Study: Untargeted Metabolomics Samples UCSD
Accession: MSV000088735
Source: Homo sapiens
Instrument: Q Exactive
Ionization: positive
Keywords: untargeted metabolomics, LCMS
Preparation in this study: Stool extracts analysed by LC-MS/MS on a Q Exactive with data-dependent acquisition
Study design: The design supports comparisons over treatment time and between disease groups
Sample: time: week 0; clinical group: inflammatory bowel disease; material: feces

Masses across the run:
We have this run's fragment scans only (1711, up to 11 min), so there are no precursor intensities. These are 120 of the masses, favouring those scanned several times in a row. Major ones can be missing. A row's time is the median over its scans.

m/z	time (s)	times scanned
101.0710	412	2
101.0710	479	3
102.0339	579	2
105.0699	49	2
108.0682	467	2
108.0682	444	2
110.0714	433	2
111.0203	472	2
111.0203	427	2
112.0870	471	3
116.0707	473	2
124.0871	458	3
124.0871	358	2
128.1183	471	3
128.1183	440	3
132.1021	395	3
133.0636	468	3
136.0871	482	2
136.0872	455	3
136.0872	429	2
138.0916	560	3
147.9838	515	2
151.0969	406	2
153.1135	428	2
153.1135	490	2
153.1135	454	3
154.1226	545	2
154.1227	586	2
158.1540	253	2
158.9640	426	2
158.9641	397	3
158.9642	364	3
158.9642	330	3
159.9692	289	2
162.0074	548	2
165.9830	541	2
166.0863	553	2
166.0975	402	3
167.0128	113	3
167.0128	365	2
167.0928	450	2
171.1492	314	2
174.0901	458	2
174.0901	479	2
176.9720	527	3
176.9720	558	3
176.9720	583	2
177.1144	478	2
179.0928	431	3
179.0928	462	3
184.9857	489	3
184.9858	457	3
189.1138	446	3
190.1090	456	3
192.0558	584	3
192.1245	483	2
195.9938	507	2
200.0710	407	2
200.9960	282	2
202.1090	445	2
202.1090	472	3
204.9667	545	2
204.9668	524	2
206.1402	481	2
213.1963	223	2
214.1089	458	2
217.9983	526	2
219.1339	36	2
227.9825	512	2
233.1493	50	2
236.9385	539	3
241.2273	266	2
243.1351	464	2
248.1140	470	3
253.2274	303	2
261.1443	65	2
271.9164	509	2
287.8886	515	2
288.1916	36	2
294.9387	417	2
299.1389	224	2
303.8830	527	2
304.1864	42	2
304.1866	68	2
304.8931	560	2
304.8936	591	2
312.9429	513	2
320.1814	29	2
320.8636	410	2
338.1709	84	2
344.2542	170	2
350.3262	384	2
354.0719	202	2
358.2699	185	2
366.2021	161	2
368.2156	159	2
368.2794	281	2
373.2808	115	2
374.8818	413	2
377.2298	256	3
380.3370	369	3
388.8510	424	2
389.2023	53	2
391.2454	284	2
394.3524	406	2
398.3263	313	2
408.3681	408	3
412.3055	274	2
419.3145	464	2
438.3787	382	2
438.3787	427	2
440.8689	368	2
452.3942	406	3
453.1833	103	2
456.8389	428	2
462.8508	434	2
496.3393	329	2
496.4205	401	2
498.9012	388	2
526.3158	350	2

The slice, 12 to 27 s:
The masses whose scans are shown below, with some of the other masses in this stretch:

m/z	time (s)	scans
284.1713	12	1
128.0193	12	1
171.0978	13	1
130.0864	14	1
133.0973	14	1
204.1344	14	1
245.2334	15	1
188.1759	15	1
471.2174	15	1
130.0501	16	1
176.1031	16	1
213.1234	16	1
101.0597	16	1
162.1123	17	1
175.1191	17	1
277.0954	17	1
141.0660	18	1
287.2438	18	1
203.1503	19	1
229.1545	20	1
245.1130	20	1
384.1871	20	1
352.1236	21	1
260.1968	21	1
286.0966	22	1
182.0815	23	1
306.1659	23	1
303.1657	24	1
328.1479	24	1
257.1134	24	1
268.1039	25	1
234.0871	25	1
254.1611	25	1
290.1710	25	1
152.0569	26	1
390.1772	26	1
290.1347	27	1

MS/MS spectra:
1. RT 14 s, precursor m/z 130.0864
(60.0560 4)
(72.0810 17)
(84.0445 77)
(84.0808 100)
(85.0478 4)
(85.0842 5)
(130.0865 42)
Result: Likely formula C6H11NO2 ([M+H]+, ion C6H12NO2+). Class: Carboxylic acids and derivatives.
Chance of each structure for C6H11NO2 [M+H]+:
  Pipecolic acid, O=C(O)C1CCCCN1 (0.34)
  something else (0.66)
Fragment ions:
  m/z 72.0810 C4H10N+ (C2H2O2 lost)
  m/z 84.0445 C4H6NO+ (C2H6O lost)
  m/z 84.0808 C5H10N+ (CH2O2 lost)
  m/z 130.0865 precursor

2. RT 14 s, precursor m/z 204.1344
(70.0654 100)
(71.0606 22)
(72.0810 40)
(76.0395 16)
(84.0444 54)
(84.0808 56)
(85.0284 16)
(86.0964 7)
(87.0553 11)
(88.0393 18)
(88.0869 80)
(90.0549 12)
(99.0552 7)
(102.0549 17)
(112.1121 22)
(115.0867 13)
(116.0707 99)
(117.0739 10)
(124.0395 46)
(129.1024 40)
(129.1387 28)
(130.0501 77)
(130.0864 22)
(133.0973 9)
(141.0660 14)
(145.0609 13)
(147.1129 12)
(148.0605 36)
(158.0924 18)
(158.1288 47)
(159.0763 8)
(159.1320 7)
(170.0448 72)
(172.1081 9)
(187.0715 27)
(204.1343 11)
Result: Likely formula C8H17N3O3 ([M+H]+, ion C8H18N3O3+).
Fragment ions:
  m/z 70.0654 C4H8N+
  m/z 71.0606 C3H7N2+
  m/z 72.0810 C4H10N+
  m/z 76.0395 C2H6NO2+
  m/z 84.0444 C4H6NO+
  m/z 84.0808 C5H10N+
  m/z 85.0284 C4H5O2+
  m/z 86.0964 C5H12N+
  m/z 87.0553 C3H7N2O+
  m/z 88.0393 C3H6NO2+
  m/z 88.0869 C3H10N3+
  m/z 90.0549 C3H8NO2+
  m/z 99.0552 C4H7N2O+
  m/z 102.0549 C4H8NO2+
  m/z 112.1121 C7H14N+ (CH4N2O3 lost)
  m/z 115.0867 C5H11N2O+ (C3H7NO2 lost)
  m/z 116.0707 C5H10NO2+ (C3H8N2O lost)
  m/z 129.1024 C6H13N2O+ (C2H5NO2 lost)
  m/z 129.1387 C7H17N2+ (CHNO3 lost)
  m/z 130.0501 C5H8NO3+ (C3H10N2 lost)
  m/z 130.0864 C6H12NO2+ (C2H6N2O lost)
  m/z 133.0973 C5H13N2O2+ (C3H5NO lost)
  m/z 141.0660 C6H9N2O2+
  m/z 145.0609 C5H9N2O3+ (C3H9N lost)
  m/z 147.1129 C6H15N2O2+ (C2H3NO lost)
  m/z 158.0924 C6H12N3O2+ (C2H6O lost)
  m/z 158.1288 C7H16N3O+ (CH2O2 lost)
  m/z 159.0763 C6H11N2O3+ (C2H7N lost)
  m/z 172.1081 C7H14N3O2+ (CH4O lost)
  m/z 204.1343 precursor

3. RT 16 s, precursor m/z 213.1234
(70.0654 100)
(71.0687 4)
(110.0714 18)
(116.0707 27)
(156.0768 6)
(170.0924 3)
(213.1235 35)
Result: Likely formula C10H16N2O3 ([M+H]+, ion C10H17N2O3+). Class: Carboxylic acids and derivatives.
Chance of each structure for C10H16N2O3 [M+H]+:
  Pro-Pro, O=C(O)C1CCCN1C(=O)C1CCCN1 (0.41)
  something else (0.59)
Fragment ions:
  m/z 70.0654 C4H8N+
  m/z 116.0707 C5H10NO2+ (C5H7NO lost)
  m/z 213.1235 precursor

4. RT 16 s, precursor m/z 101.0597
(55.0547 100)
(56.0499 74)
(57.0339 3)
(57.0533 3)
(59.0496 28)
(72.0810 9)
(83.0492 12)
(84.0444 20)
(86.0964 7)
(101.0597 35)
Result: The ion is C5H9O2+. Possibly formed in the source.
Fragment ions:
  m/z 55.0547 C4H7+ (CH2O2 lost)
  m/z 59.0496 C3H7O+ (C2H2O lost)
  m/z 83.0492 C5H7O+ (H2O lost)
  m/z 101.0597 precursor

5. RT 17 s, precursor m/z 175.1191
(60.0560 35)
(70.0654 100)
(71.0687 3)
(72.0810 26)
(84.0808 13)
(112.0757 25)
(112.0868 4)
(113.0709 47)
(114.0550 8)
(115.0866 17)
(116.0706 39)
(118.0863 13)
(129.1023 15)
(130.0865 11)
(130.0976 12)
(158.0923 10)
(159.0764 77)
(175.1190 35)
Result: The ion is C6H15N4O2+. Class: Carboxylic acids and derivatives. Possibly formed in the source.
Fragment ions:
  m/z 70.0654 C4H8N+
  m/z 72.0810 C4H10N+
  m/z 84.0808 C5H10N+ (CH5N3O2 lost)
  m/z 113.0709 C5H9N2O+ (CH6N2O lost)
  m/z 114.0550 C5H8NO2+ (CH7N3 lost)
  m/z 115.0866 C5H11N2O+ (CH4N2O lost)
  m/z 116.0706 C5H10NO2+ (CH5N3 lost)
  m/z 118.0863 C5H12NO2+ (CH3N3 lost)
  m/z 130.0976 C5H12N3O+ (CH3NO lost)
  m/z 158.0923 C6H12N3O2+ (NH3 lost)
  m/z 175.1190 precursor

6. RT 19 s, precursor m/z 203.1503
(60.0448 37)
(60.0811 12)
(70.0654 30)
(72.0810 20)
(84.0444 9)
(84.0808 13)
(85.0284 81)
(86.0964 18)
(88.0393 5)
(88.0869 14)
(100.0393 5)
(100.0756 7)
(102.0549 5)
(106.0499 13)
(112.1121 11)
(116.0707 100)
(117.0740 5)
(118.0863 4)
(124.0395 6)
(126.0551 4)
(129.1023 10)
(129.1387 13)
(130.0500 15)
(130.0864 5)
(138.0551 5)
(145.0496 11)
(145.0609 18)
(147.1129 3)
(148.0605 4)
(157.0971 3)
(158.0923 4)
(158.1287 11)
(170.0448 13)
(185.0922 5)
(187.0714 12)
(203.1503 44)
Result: Likely formula C8H18N4O2 ([M+H]+, ion C8H19N4O2+). Class: Carboxylic acids and derivatives.
Fragment ions:
  m/z 60.0448 C2H6NO+
  m/z 60.0811 C3H10N+
  m/z 70.0654 C4H8N+
  m/z 72.0810 C4H10N+
  m/z 84.0444 C4H6NO+
  m/z 84.0808 C5H10N+
  m/z 85.0284 C4H5O2+
  m/z 86.0964 C5H12N+
  m/z 88.0393 C3H6NO2+
  m/z 88.0869 C3H10N3+
  m/z 100.0393 C4H6NO2+
  m/z 100.0756 C5H10NO+
  m/z 102.0549 C4H8NO2+
  m/z 112.1121 C7H14N+ (CH5N3O2 lost)
  m/z 116.0707 C5H10NO2+ (C3H9N3 lost)
  m/z 129.1023 C6H13N2O+ (C2H6N2O lost)
  m/z 129.1387 C7H17N2+ (CH2N2O2 lost)
  m/z 130.0864 C6H12NO2+ (C2H7N3 lost)
  m/z 158.0923 C6H12N3O2+ (C2H7N lost)
  m/z 158.1287 C7H16N3O+ (CH3NO lost)
  m/z 203.1503 precursor

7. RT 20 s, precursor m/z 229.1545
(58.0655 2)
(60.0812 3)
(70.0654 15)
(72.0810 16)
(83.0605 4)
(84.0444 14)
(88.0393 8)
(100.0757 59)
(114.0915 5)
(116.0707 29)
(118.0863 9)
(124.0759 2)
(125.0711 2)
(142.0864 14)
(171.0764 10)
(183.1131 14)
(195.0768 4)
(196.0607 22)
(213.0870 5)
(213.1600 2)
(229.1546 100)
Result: The ion is C11H21N2O3+.
Fragment ions:
  m/z 60.0812 C3H10N+
  m/z 70.0654 C4H8N+
  m/z 72.0810 C4H10N+
  m/z 83.0605 C4H7N2+
  m/z 84.0444 C4H6NO+
  m/z 88.0393 C3H6NO2+
  m/z 100.0757 C5H10NO+
  m/z 114.0915 C6H12NO+
  m/z 116.0707 C5H10NO2+
  m/z 118.0863 C5H12NO2+
  m/z 142.0864 C7H12NO2+ (C4H9NO lost)
  m/z 171.0764 C7H11N2O3+ (C4H10 lost)
  m/z 183.1131 C9H15N2O2+ (C2H6O lost)
  m/z 229.1546 precursor

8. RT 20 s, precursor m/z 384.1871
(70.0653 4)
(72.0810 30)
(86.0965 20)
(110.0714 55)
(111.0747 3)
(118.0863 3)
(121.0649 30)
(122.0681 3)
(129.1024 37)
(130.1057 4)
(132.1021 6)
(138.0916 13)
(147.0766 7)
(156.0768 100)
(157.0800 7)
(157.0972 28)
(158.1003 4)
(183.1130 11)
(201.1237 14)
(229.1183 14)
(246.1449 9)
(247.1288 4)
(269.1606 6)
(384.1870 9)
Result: Likely formula C16H25N5O6 ([M+H]+, ion C16H26N5O6+). Class: Polypeptides.
Fragment ions:
  m/z 70.0653 C4H8N+
  m/z 72.0810 C4H10N+
  m/z 86.0965 C5H12N+
  m/z 110.0714 C5H8N3+
  m/z 121.0649 C8H9O+
  m/z 129.1024 C6H13N2O+
  m/z 132.1021 C6H14NO2+
  m/z 138.0916 C8H12NO+
  m/z 147.0766 C5H11N2O3+
  m/z 156.0768 C6H10N3O2+
  m/z 157.0972 C7H13N2O2+
  m/z 183.1130 C9H15N2O2+
  m/z 201.1237 C9H17N2O3+
  m/z 229.1183 C10H17N2O4+
  m/z 246.1449 C10H20N3O4+
  m/z 269.1606 C12H21N4O3+
  m/z 384.1870 precursor

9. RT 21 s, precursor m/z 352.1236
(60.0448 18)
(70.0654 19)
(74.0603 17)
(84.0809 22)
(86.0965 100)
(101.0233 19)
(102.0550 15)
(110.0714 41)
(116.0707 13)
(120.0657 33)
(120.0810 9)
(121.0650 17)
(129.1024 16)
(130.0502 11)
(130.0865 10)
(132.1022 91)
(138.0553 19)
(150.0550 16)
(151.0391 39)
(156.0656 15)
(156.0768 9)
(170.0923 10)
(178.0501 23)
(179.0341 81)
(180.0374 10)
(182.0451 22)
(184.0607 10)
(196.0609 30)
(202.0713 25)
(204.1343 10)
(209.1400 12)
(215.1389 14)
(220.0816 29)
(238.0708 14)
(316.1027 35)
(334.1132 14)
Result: The ion is C13H22NO10+.
Fragment ions:
  m/z 60.0448 C2H6NO+
  m/z 70.0654 C4H8N+
  m/z 74.0603 C3H8NO+
  m/z 84.0809 C5H10N+
  m/z 86.0965 C5H12N+
  m/z 101.0233 C4H5O3+
  m/z 102.0550 C4H8NO2+
  m/z 116.0707 C5H10NO2+
  m/z 120.0657 C4H10NO3+
  m/z 120.0810 C8H10N+
  m/z 121.0650 C8H9O+
  m/z 130.0502 C5H8NO3+
  m/z 130.0865 C6H12NO2+
  m/z 132.1022 C6H14NO2+
  m/z 138.0553 C7H8NO2+
  m/z 150.0550 C8H8NO2+
  m/z 151.0391 C8H7O3+
  m/z 156.0656 C7H10NO3+
  m/z 178.0501 C9H8NO3+
  m/z 179.0341 C9H7O4+
  m/z 182.0451 C8H8NO4+
  m/z 184.0607 C8H10NO4+
  m/z 202.0713 C8H12NO5+
  m/z 220.0816 C8H14NO6+
  m/z 238.0708 C11H12NO5+
  m/z 316.1027 C13H18NO8+ (2 H2O lost)
  m/z 334.1132 C13H20NO9+ (H2O lost)

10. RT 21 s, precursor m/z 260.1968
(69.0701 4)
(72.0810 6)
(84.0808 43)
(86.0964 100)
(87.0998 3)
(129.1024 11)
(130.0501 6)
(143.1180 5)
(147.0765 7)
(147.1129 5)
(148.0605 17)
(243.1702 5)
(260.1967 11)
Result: Likely formula C12H25N3O3 ([M+H]+, ion C12H26N3O3+). Class: Carboxylic acids and derivatives.
Chance of each structure for C12H25N3O3 [M+H]+:
  isoleucyl-lysine, CCC(C)C(N)C(=O)NC(CCCCN)C(=O)O (0.17)
  leucyllysine, CC(C)CC(N)C(=O)NC(CCCCN)C(=O)O (0.10)
  H-Lys-Leu-OH, CC(C)CC(NC(=O)C(N)CCCCN)C(=O)O (0.04)
  Lysyl-Isoleucine, CCC(C)C(NC(=O)C(N)CCCCN)C(=O)O (0.04)
  something else (0.65)
Fragment ions:
  m/z 72.0810 C4H10N+
  m/z 84.0808 C5H10N+
  m/z 86.0964 C5H12N+
  m/z 129.1024 C6H13N2O+
  m/z 130.0501 C5H8NO3+
  m/z 143.1180 C7H15N2O+
  m/z 147.0765 C5H11N2O3+
  m/z 147.1129 C6H15N2O2+
  m/z 243.1702 C12H23N2O3+ (NH3 lost)
  m/z 260.1967 precursor

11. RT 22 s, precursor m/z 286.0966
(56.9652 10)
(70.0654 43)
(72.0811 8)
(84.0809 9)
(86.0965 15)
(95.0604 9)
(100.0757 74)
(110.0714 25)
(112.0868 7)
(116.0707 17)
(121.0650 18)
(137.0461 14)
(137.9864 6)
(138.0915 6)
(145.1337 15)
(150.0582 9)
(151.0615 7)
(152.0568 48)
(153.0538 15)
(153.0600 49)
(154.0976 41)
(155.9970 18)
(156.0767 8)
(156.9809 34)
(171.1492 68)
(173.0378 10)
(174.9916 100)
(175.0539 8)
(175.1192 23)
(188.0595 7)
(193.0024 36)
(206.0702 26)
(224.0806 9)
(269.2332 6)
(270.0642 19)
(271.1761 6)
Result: Low-mass fragments fit 156.0767 C6H10N3O2+, 154.0976 C7H12N3O+, 151.0615 C6H7N4O+, 138.0915 C8H12NO+, 137.0461 C5H5N4O+, 121.0650 C8H9O+, 116.0707 C5H10NO2+, 112.0868 C5H10N3+, 110.0714 C5H8N3+, 100.0757 C5H10NO+, 95.0604 C5H7N2+, 86.0965 C5H12N+, 84.0809 C5H10N+, 72.0811 C4H10N+, 70.0654 C4H8N+. Formula: undetermined. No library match.

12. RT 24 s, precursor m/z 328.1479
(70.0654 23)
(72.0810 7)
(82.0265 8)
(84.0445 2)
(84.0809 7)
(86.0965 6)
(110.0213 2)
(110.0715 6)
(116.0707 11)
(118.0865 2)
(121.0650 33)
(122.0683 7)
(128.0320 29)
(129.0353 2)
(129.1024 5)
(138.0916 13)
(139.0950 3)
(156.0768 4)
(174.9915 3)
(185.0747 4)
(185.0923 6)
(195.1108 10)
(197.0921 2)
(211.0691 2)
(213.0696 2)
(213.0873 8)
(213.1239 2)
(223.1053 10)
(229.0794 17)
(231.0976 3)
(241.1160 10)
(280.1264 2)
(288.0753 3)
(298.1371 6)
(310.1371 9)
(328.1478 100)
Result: Best ion formula, uncertain: C12H23N3NaO6+.
Chance of each structure for C12H23N3O6 [M+Na]+:
  Leu-Ser-Ser, CC(C)CC(N)C(=O)NC(CO)C(=O)NC(CO)C(=O)O (0.05)
  Thr-Val-Ser, CC(C)C(NC(=O)C(N)C(C)O)C(=O)NC(CO)C(=O)O (0.04)
  Ser-Ile-Ser, CCC(C)C(NC(=O)C(N)CO)C(=O)NC(CO)C(=O)O (0.03)
  something else (0.88)
Fragment ions:
  m/z 70.0654 C4H8N+
  m/z 72.0810 C4H10N+
  m/z 82.0265 C2H5NNaO+
  m/z 84.0445 C4H6NO+
  m/z 84.0809 C5H10N+
  m/z 86.0965 C5H12N+
  m/z 110.0213 C3H5NNaO2+
  m/z 110.0715 C5H8N3+
  m/z 116.0707 C5H10NO2+
  m/z 118.0865 C5H12NO2+
  m/z 121.0650 C8H9O+
  m/z 128.0320 C3H7NNaO3+
  m/z 129.1024 C6H13N2O+
  m/z 138.0916 C8H12NO+
  m/z 156.0768 C6H10N3O2+
  m/z 185.0923 C8H13N2O3+
  m/z 195.1108 C8H16N2NaO2+
  m/z 197.0921 C9H13N2O3+
  m/z 211.0691 C7H12N2NaO4+
  m/z 213.0873 C9H13N2O4+
  m/z 213.1239 C10H17N2O3+
  m/z 223.1053 C9H16N2NaO3+
  m/z 229.0794 C7H14N2NaO5+ (C5H9NO lost)
  m/z 231.0976 C9H15N2O5+ (C3H8NNaO lost)
  m/z 241.1160 C9H18N2NaO4+ (C3H5NO2 lost)
  m/z 280.1264 C11H19N3NaO4+ (CH4O2 lost)
  m/z 298.1371 C11H21N3NaO5+ (CH2O lost)
  m/z 310.1371 C12H21N3NaO5+ (H2O lost)
  m/z 328.1478 precursor

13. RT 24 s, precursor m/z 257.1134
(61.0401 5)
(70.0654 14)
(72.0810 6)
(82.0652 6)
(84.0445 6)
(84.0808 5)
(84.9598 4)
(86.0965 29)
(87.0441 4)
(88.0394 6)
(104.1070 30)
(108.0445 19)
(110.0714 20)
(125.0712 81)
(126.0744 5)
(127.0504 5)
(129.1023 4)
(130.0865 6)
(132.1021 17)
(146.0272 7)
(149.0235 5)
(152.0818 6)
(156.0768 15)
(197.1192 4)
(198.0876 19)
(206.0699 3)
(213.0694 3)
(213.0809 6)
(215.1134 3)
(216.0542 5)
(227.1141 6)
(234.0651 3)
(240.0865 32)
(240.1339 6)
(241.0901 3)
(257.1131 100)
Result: Likely formula C11H16N2O5 ([M+H]+, ion C11H17N2O5+).
Chance of each structure for C11H16N2O5 [M+H]+:
  1-(beta-Ribofuranosyl)-1,4-dihydronicotinamide, NC(=O)C1=CN(C2OC(CO)C(O)C2O)C=CC1 (0.43)
  NC(=O)C1=CC=CN(C2OC(CO)C(O)C2O)C1 (0.03)
  something else (0.54)
Fragment ions:
  m/z 70.0654 C4H8N+
  m/z 72.0810 C4H10N+
  m/z 82.0652 C5H8N+
  m/z 84.0445 C4H6NO+
  m/z 84.0808 C5H10N+
  m/z 86.0965 C5H12N+
  m/z 87.0441 C4H7O2+
  m/z 88.0394 C3H6NO2+
  m/z 104.1070 C5H14NO+
  m/z 108.0445 C6H6NO+
  m/z 125.0712 C6H9N2O+
  m/z 127.0504 C5H7N2O2+
  m/z 129.1023 C6H13N2O+
  m/z 130.0865 C6H12NO2+
  m/z 132.1021 C6H14NO2+
  m/z 149.0235 C8H5O3+
  m/z 240.0865 C11H14NO5+ (NH3 lost)
  m/z 257.1131 precursor

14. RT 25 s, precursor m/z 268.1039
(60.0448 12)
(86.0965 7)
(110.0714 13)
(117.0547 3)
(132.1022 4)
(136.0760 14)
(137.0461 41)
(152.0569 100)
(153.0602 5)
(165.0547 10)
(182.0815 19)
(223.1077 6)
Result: Likely formula C10H13N5O4 ([M+H]+, ion C10H14N5O4+). Class: Purine nucleosides.
Chance of each structure for C10H13N5O4 [M+H]+:
  2'-Deoxyguanosine, N=c1nc(O)c2ncn(C3CC(O)C(CO)O3)c2[nH]1 (0.21)
  Nc1nc2nn(C3CC(O)C(CO)O3)cc2c(=O)[nH]1 (0.06)
  O=c1[nH]c(NC2CC(O)C(CO)O2)nc2nc[nH]c12 (0.05)
  something else (0.68)
Fragment ions:
  m/z 60.0448 C2H6NO+
  m/z 110.0714 C5H8N3+
  m/z 136.0760 C8H10NO+
  m/z 137.0461 C5H5N4O+
  m/z 152.0569 C5H6N5O+

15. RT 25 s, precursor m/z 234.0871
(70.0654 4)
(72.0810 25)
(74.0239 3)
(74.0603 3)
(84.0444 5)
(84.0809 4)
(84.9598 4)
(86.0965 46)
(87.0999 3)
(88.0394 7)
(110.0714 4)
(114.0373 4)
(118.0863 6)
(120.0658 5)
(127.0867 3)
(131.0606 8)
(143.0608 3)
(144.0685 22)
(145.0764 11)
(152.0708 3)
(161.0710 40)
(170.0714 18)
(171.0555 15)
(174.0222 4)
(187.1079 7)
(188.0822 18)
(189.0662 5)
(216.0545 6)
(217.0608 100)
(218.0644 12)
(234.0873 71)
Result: Best ion formula, uncertain: C11H12N3O3+.
Chance of each structure for C11H11N3O3 [M+H]+:
  1-nitroso-tryptophan, NC(Cc1cn(N=O)c2ccccc12)C(=O)O (0.26)
  2-amino-3-hydroxy-3-quinoxalin-2-ylpropanoic acid, NC(C(=O)O)C(O)c1cnc2ccccc2n1 (0.09)
  2-amino-3-(6-imino-7-oxo-1H-indol-3-yl)propanoic acid, N=C1C=Cc2c(CC(N)C(=O)O)c[nH]c2C1=O (0.05)
  something else (0.60)
Fragment ions:
  m/z 70.0654 C4H8N+
  m/z 84.0444 C4H6NO+
  m/z 88.0394 C3H6NO2+
  m/z 131.0606 C8H7N2+
  m/z 144.0685 C9H8N2+•
  m/z 145.0764 C9H9N2+ (C2H3NO3 lost)
  m/z 161.0710 C9H9N2O+ (C2H3NO2 lost)
  m/z 170.0714 C10H8N3+ (CH2O2 + H2O lost)
  m/z 171.0555 C10H7N2O+ (CH5NO2 lost)
  m/z 188.0822 C10H10N3O+ (CH2O2 lost)
  m/z 189.0662 C10H9N2O2+ (CH3NO lost)
  m/z 217.0608 C11H9N2O3+ (NH3 lost)
  m/z 234.0873 precursor

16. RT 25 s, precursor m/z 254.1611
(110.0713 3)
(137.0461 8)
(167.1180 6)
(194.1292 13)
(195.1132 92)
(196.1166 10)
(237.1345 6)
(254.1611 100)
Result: [M+H]+ of C11H19N5O2; a weak lead is Verpacamide A, NC(N)=NCCCC1NC(=O)C2CCCN2C1=O or something close to it. Class: Carboxylic acids and derivatives.
Fragment ions:
  m/z 137.0461 C5H5N4O+
  m/z 167.1180 C9H15N2O+ (C2H5N3O lost)
  m/z 194.1292 C10H16N3O+ (CH4N2O lost)
  m/z 195.1132 C10H15N2O2+ (CH5N3 lost)
  m/z 237.1345 C11H17N4O2+ (NH3 lost)
  m/z 254.1611 precursor

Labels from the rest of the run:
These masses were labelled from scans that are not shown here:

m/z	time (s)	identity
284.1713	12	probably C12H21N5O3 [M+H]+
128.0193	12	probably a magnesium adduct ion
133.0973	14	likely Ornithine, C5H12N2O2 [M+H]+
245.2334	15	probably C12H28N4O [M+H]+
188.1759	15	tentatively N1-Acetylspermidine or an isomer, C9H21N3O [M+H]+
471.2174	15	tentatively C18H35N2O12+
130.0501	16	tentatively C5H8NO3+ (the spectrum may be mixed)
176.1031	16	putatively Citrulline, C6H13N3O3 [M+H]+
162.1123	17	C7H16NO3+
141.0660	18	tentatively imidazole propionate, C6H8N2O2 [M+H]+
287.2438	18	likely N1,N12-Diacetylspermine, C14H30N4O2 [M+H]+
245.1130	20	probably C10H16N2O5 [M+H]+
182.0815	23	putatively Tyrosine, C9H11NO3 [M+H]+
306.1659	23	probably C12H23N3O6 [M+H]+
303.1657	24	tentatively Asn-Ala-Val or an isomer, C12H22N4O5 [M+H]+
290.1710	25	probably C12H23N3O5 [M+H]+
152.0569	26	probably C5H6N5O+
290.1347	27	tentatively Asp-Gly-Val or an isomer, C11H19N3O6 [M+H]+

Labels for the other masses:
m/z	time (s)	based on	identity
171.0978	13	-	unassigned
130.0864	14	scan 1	probably C6H11NO2 [M+H]+
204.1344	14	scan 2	probably C8H17N3O3 [M+H]+
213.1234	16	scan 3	probably C10H16N2O3 [M+H]+
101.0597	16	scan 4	C5H9O2+
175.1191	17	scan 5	C6H15N4O2+
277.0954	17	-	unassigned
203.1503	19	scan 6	probably C8H18N4O2 [M+H]+
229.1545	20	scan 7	C11H21N2O3+
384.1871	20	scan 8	probably C16H25N5O6 [M+H]+
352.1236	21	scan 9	C13H22NO10+
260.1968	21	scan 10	probably C12H25N3O3 [M+H]+
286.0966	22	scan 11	unassigned
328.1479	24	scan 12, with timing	probably [M+Na]+ of the molecule that gives 306.1659 (C12H23N3O6)
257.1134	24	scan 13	probably C11H16N2O5 [M+H]+
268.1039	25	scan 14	probably C10H13N5O4 [M+H]+
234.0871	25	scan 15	tentatively C11H12N3O3+
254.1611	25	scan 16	tentatively Verpacamide A or an isomer, C11H19N5O2 [M+H]+
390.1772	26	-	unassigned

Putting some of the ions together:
- At 23 s, 2 masses probably come from one molecule, C12H23N3O6: 306.1659 [M+H]+ and 328.1479 [M+Na]+.